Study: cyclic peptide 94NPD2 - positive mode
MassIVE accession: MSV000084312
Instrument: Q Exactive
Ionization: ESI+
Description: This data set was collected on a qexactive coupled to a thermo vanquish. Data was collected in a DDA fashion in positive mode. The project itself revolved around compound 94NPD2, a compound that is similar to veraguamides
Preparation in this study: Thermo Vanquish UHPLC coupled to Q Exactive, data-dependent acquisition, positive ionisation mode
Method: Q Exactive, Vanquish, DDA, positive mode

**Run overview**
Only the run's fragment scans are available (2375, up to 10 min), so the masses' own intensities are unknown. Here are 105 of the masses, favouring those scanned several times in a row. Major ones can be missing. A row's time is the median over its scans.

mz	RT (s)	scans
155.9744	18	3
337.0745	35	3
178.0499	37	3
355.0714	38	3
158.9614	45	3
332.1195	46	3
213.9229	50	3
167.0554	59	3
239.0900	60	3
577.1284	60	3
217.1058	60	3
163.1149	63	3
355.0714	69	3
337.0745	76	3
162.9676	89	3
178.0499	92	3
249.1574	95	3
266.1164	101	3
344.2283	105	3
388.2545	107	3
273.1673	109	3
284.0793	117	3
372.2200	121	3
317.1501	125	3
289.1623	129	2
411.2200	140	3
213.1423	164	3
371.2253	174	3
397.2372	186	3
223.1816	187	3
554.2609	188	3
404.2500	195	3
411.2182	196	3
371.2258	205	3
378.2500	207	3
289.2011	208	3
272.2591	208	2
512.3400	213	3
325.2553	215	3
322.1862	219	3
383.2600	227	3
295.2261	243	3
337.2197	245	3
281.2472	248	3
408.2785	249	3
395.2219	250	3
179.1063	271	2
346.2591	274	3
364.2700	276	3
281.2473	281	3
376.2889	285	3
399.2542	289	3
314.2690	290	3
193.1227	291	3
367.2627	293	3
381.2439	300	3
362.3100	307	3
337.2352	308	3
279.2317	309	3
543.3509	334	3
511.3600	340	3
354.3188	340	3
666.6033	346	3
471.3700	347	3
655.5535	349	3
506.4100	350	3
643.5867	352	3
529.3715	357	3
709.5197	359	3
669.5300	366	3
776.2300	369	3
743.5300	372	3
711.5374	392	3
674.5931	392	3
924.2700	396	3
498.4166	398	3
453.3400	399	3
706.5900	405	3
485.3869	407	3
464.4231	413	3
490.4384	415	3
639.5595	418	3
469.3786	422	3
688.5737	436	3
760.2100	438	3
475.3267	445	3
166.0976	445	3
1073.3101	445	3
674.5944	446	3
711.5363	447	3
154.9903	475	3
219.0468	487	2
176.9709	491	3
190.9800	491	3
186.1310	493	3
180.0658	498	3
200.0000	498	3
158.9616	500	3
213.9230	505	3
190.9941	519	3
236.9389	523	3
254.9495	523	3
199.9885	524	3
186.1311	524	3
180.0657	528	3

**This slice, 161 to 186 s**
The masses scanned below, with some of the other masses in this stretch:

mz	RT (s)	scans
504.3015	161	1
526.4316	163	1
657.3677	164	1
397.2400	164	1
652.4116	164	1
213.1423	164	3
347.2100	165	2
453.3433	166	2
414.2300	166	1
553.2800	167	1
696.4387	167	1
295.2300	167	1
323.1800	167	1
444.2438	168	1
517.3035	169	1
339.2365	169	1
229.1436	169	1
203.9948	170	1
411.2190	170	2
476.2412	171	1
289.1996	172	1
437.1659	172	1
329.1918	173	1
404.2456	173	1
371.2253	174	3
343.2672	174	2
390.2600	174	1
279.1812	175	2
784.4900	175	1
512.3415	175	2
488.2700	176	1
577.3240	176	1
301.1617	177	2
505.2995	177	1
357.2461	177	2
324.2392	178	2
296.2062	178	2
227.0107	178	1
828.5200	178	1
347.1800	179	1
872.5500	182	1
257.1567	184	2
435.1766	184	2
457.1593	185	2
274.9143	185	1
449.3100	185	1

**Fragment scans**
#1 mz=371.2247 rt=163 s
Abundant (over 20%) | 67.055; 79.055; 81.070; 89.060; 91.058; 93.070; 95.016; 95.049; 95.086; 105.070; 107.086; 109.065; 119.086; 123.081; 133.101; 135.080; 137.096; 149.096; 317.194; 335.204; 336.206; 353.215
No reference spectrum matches. Ranked ion formulas (unconfirmed): C20H35O4S+ 0.68. Assuming C20H35O4S+: assigned ions: 353.215 C20H33O3S+, 335.204 C20H31O2S+, 317.194 C20H29OS+, 149.096 C10H13O+, 137.096 C9H13O+, 135.080 C9H11O+, 133.101 C10H13+, 123.081 C8H11O+, 119.086 C9H11+, 109.065 C7H9O+, 107.086 C8H11+, 105.070 C8H9+, 95.086 C7H11+, 95.049 C6H7O+, 95.016 C2H7O2S+, 93.070 C7H9+, 91.058 C4H11S+, 81.070 C6H9+, 79.055 C6H7+, 67.055 C5H7+. Neutral losses: H2O to 353.215, 2 H2O to 335.204, 3 H2O to 317.194.

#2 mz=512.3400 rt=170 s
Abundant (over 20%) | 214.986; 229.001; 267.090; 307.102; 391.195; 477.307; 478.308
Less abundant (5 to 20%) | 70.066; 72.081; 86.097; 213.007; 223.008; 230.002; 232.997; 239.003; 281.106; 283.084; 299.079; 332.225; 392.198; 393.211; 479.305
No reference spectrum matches. No formula scored well. Fragments with one fitting formula: 86.097 C5H12N+, 72.081 C4H10N+, 70.066 C4H8N+. Possible markers: 86.097 (leucine or isoleucine immonium).

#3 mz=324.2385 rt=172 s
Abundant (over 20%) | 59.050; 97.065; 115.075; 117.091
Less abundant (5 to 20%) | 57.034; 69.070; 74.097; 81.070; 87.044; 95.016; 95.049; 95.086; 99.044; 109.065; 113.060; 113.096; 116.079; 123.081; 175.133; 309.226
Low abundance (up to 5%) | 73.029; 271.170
Likely formula C15H30O6 ([M+NH4]+, ion C15H34NO6+). Confidence 0.94.
Peak formulas, by exact mass: 175.133 C9H19O3+; 123.081 C8H11O+; 117.091 C6H13O2+; 115.075 C6H11O2+; 113.096 C7H13O+; 113.060 C6H9O2+; 109.065 C7H9O+; 99.044 C5H7O2+; 97.065 C6H9O+; 95.086 C7H11+; 95.049 C6H7O+; 87.044 C4H7O2+; 81.070 C6H9+; 73.029 C3H5O2+; 69.070 C5H9+; 59.050 C3H7O+; 57.034 C3H5O+

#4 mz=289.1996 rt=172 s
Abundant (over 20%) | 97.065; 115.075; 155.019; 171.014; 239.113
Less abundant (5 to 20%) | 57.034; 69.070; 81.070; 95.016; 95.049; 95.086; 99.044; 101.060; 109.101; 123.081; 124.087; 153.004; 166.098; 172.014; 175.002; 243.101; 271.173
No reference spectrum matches. No formula scored well. Fragments with one fitting formula: 109.101 C8H13+, 95.086 C7H11+, 81.070 C6H9+, 69.070 C5H9+, 57.034 C3H5O+.

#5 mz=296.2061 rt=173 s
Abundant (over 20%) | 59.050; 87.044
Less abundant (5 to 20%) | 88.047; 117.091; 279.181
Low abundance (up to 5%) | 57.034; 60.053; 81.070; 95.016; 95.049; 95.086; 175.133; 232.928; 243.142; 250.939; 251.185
Likely formula C13H26O6 ([M+NH4]+, ion C13H30NO6+). Confidence 0.94.
Possible structures for C13H26O6 [M+NH4]+ (probability): CC(COC(C)COC(C)COC(C)CO)OC=O (in silico) (0.09); CC(O)COC(C)COC(C)COC(C)COC=O (in silico) (0.06); none of these (0.85)
Peak formulas, by exact mass: 279.181 C13H27O6+; 251.185 C12H27O5+; 117.091 C6H13O2+; 87.044 C4H7O2+; 59.050 C3H7O+; 57.034 C3H5O+

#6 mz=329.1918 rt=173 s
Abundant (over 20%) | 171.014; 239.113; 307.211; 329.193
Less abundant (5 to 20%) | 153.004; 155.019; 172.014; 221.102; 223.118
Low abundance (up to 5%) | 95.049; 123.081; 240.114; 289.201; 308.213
Ion formula probably C15H30NaO6+. This ion alone may not settle the call. Some main peaks are unassigned, so the spectrum may be mixed.

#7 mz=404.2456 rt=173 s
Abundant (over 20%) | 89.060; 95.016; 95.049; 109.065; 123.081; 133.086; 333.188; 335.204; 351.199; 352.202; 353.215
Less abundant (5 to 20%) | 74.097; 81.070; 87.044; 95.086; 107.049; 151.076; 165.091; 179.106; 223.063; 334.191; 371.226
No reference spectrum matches. Ranked ion formulas (unconfirmed): C20H38NO5S+ 0.32. Fragments with one fitting formula: 95.086 C7H11+, 89.060 C4H9O2+, 87.044 C4H7O2+, 81.070 C6H9+, 74.097 C4H12N+. Possible markers: 89.060 (polyethylene glycol unit).

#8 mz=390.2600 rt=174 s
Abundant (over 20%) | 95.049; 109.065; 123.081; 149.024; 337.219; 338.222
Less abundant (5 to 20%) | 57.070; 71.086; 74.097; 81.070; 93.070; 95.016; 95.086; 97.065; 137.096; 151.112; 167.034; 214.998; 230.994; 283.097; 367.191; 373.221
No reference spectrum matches. No formula scored well. Fragments with one fitting formula: 151.112 C10H15O+, 95.086 C7H11+, 93.070 C7H9+, 81.070 C6H9+, 74.097 C4H12N+, 71.086 C5H11+, 57.070 C4H9+.

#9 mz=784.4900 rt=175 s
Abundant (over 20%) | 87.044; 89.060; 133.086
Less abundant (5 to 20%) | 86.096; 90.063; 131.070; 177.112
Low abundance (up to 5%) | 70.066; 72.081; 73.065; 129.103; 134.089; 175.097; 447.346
Likely HO-PEG17-OH, OCCOCCOCCOCCOCCOCCOCCOCCOCCOCCOCCOCCOCCOCCOCCOCCOCCO (C34H70O18, [M+NH4]+). Confidence 0.86. Likely class: Organooxygen compounds.
Possible structures for C34H70O18 [M+NH4]+ (probability): HO-PEG17-OH, OCCOCCOCCOCCOCCOCCOCCOCCOCCOCCOCCOCCOCCOCCOCCOCCOCCO (0.86); none of these (0.14)
Peak formulas, by exact mass: 177.112 C8H17O4+ (*CCOCCOCCOCCO); 133.086 C6H13O3+ (*CCOCCOCCO); 131.070 C6H11O3+; 89.060 C4H9O2+ (*CCOCCO); 87.044 C4H7O2+

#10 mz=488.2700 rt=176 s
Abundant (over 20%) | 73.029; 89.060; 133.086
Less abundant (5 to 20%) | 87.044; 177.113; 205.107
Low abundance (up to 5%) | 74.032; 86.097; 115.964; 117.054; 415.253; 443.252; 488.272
Ion formula probably C20H42NO12+. Confidence 0.59.
Possible structures for C20H38O12 [M+NH4]+ (probability): O=COCCOCCOCCOCCOCCOCCOCCOCCOCCOC=O (in silico) (0.12); O=C(O)CCOCCOCCOCCOCCOCCOCCOCCOCCC(=O)O (0.07); none of these (0.81)
Peak formulas, by exact mass: 488.272 C20H42NO12+ (precursor); 205.107 C9H17O5+; 177.113 C8H17O4+; 133.086 C6H13O3+; 89.060 C4H9O2+; 87.044 C4H7O2+; 73.029 C3H5O2+

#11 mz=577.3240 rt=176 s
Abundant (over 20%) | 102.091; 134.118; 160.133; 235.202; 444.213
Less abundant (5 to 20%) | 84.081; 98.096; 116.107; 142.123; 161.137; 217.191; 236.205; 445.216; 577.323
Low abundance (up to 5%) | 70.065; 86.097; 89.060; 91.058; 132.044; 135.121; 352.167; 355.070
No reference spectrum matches. No formula scored well. Fragments with one fitting formula: 134.118 C6H16NO2+, 98.096 C6H12N+, 84.081 C5H10N+.

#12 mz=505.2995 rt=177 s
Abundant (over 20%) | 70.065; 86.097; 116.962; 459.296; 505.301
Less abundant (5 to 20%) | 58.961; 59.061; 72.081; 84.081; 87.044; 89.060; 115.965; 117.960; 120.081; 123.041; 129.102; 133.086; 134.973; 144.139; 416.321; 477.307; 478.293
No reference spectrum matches. No formula scored well. Neutral losses: CO to 477.307, CH2O2 to 459.296. Fragments with one fitting formula: 120.081 C8H10N+, 89.060 C4H9O2+, 87.044 C4H7O2+, 86.097 C5H12N+, 84.081 C5H10N+, 72.081 C4H10N+, 70.065 C4H8N+, 59.061 C2H7N2+. Possible markers: 120.081 (phenylalanine immonium), 89.060 (polyethylene glycol unit), 86.097 (leucine or isoleucine immonium).

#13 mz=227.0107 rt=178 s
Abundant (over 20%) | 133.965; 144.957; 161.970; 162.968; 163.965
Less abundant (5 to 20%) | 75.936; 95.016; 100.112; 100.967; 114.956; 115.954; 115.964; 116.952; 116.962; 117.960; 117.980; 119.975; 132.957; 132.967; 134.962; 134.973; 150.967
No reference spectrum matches. No formula scored well.

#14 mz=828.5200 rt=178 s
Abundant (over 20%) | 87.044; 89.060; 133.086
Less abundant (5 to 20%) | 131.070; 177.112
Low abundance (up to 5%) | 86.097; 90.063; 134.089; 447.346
[M+NH4]+ of C36H74O19; best candidate, uncertain: OCCOCCOCCOCCOCCOCCOCCOCCOCCOCCOCCOCCOCCOCCOCCOCCOCCOCCO. Confidence 0.70. Likely class: Organooxygen compounds.
Possible structures for C36H74O19 [M+NH4]+ (probability): OCCOCCOCCOCCOCCOCCOCCOCCOCCOCCOCCOCCOCCOCCOCCOCCOCCOCCO (0.70); none of these (0.30)
Peak formulas, by exact mass: 177.112 C8H17O4+; 133.086 C6H13O3+; 131.070 C6H11O3+; 89.060 C4H9O2+; 87.044 C4H7O2+

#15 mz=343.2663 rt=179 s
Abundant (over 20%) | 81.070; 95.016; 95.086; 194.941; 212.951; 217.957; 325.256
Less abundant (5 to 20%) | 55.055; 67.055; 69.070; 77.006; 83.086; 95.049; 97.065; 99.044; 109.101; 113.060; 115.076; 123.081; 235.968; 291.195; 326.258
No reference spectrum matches. No formula scored well. Neutral losses: H2O to 325.256. Fragments with one fitting formula: 109.101 C8H13+, 95.086 C7H11+, 83.086 C6H11+, 81.070 C6H9+, 69.070 C5H9+, 67.055 C5H7+, 55.055 C4H7+.

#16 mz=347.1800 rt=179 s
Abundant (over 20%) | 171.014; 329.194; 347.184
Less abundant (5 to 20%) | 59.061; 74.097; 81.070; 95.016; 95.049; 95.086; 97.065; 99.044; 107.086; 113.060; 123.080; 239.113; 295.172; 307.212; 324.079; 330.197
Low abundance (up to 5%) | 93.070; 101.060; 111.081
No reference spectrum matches. No formula scored well. Fragments with one fitting formula: 107.086 C8H11+, 95.086 C7H11+, 93.070 C7H9+, 81.070 C6H9+, 74.097 C4H12N+, 59.061 C2H7N2+.

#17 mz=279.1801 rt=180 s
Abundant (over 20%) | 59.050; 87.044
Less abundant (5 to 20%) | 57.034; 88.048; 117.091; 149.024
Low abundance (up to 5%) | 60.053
Appears at about the same time as scan 5, and the two masses fit one molecule, C13H26O6, as [M+NH4]+ there and [M+H]+ here. The ion is then C13H27O6+.
Possible structures for C13H26O6 [M+H]+ (probability): CC(O)COC(C)COC(C)COC(C)COC=O (in silico) (0.11); CC(COC(C)COC(C)COC(C)CO)OC=O (in silico) (0.03); none of these (0.86)
Peak formulas, by exact mass: 117.091 C6H13O2+; 87.044 C4H7O2+; 59.050 C3H7O+; 57.034 C3H5O+

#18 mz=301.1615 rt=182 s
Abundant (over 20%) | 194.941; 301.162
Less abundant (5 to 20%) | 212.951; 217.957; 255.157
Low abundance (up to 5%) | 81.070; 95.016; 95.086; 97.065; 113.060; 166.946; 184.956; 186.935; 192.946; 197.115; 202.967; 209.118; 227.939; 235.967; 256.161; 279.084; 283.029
Comes out with scan 5, and together they fit one molecule, C13H26O6, as [M+NH4]+ there and [M+Na]+ here. So this ion is probably C13H26NaO6+.

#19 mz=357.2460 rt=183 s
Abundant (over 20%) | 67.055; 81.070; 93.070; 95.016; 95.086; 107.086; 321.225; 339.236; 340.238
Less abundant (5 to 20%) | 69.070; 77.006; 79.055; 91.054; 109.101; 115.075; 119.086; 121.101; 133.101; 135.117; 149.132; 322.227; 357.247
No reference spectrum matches. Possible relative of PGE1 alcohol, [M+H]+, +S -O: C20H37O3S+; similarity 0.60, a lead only. Ranked ion formulas (unconfirmed): C20H37O3S+ 0.74. Assuming C20H37O3S+: fragments: 339.236 C20H35O2S+, 321.225 C20H33OS+, 149.132 C11H17+, 135.117 C10H15+, 133.101 C10H13+, 121.101 C9H13+, 119.086 C9H11+, 115.075 C6H11O2+, 109.101 C8H13+, 107.086 C8H11+, 95.086 C7H11+, 95.016 C2H7O2S+, 93.070 C7H9+, 91.054 C7H7+, 81.070 C6H9+, 79.055 C6H7+, 77.006 C2H5OS+, 69.070 C5H9+, 67.055 C5H7+. Neutral losses: H2O to 339.236, 2 H2O to 321.225.

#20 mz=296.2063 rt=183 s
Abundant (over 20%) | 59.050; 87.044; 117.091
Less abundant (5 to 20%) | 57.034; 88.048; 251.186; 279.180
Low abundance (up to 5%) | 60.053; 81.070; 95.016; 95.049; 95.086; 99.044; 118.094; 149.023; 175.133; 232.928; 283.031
Likely formula C13H26O6 ([M+NH4]+, ion C13H30NO6+). Confidence 0.97.
Possible structures for C13H26O6 [M+NH4]+ (probability): CC(O)COC(C)COC(C)COC(C)COC=O (in silico) (0.09); O=COCCCOCCCOCCCOCCCO (in silico) (0.03); CC(COC(C)COC(C)COC(C)CO)OC=O (in silico) (0.03); none of these (0.85)
Peak formulas, by exact mass: 279.180 C13H27O6+; 251.186 C12H27O5+; 117.091 C6H13O2+; 87.044 C4H7O2+; 59.050 C3H7O+; 57.034 C3H5O+

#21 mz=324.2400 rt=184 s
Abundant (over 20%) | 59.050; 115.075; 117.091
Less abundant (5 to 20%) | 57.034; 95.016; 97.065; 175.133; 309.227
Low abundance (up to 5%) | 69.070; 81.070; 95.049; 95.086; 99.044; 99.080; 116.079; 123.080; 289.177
Likely formula C15H30O6 ([M+NH4]+, ion C15H34NO6+). Confidence 0.95.
Peak formulas, by exact mass: 175.133 C9H19O3+; 117.091 C6H13O2+; 115.075 C6H11O2+; 97.065 C6H9O+; 59.050 C3H7O+; 57.034 C3H5O+

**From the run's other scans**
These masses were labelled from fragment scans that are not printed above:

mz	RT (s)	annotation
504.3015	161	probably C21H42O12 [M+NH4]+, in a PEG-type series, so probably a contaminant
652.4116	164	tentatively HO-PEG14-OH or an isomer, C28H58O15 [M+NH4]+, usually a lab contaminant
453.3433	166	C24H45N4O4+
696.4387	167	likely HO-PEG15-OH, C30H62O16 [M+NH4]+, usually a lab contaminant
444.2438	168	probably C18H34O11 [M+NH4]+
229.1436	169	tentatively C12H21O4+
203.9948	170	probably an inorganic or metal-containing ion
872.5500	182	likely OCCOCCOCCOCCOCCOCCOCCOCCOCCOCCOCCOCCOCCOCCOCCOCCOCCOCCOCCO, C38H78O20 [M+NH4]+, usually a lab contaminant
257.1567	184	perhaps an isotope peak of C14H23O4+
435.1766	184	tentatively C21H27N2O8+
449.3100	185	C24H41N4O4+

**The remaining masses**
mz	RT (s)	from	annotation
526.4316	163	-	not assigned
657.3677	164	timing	probably [M+Na]+ of the molecule that gives 652.4116 (tentatively HO-PEG14-OH or an isomer), usually a lab contaminant
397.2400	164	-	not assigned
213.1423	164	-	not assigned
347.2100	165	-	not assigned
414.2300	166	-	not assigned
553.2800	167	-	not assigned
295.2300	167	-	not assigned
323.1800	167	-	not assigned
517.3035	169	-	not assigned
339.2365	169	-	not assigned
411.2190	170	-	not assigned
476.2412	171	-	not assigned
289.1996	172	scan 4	not assigned
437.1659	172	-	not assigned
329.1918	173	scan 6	tentatively C15H30NaO6+ (the spectrum may be mixed)
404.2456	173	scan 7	not assigned
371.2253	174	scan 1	not assigned
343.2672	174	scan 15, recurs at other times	not assigned (perhaps background, or a peak's tail)
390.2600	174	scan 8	not assigned
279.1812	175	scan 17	probably C13H26O6 [M+H]+
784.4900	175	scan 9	likely HO-PEG17-OH, C34H70O18 [M+NH4]+, usually a lab contaminant
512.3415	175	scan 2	not assigned
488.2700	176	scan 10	tentatively C20H42NO12+
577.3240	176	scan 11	not assigned
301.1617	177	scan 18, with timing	probably [M+Na]+ of the molecule that gives 279.1812 (C13H26O6)
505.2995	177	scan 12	not assigned
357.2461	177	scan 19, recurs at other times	not assigned (perhaps background, or a peak's tail)
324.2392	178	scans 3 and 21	probably C15H30O6 [M+NH4]+
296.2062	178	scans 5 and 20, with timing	probably [M+NH4]+ of the molecule that gives 279.1812 (C13H26O6)
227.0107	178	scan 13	not assigned
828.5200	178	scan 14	tentatively OCCOCCOCCOCCOCCOCCOCCOCCOCCOCCOCCOCCOCCOCCOCCOCCOCCOCCO, C36H74O19 [M+NH4]+, usually a lab contaminant
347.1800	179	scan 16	not assigned
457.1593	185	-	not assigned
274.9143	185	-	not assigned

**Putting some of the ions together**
- At 164 s, 2 masses probably come from one molecule, tentatively HO-PEG14-OH or an isomer (C28H58O15), usually a lab contaminant: 652.4116 [M+NH4]+ and 657.3677 [M+Na]+.
- At 175 s, 3 masses probably come from one molecule, C13H26O6: 279.1812 [M+H]+, 301.1617 [M+Na]+ and 296.2062 [M+NH4]+.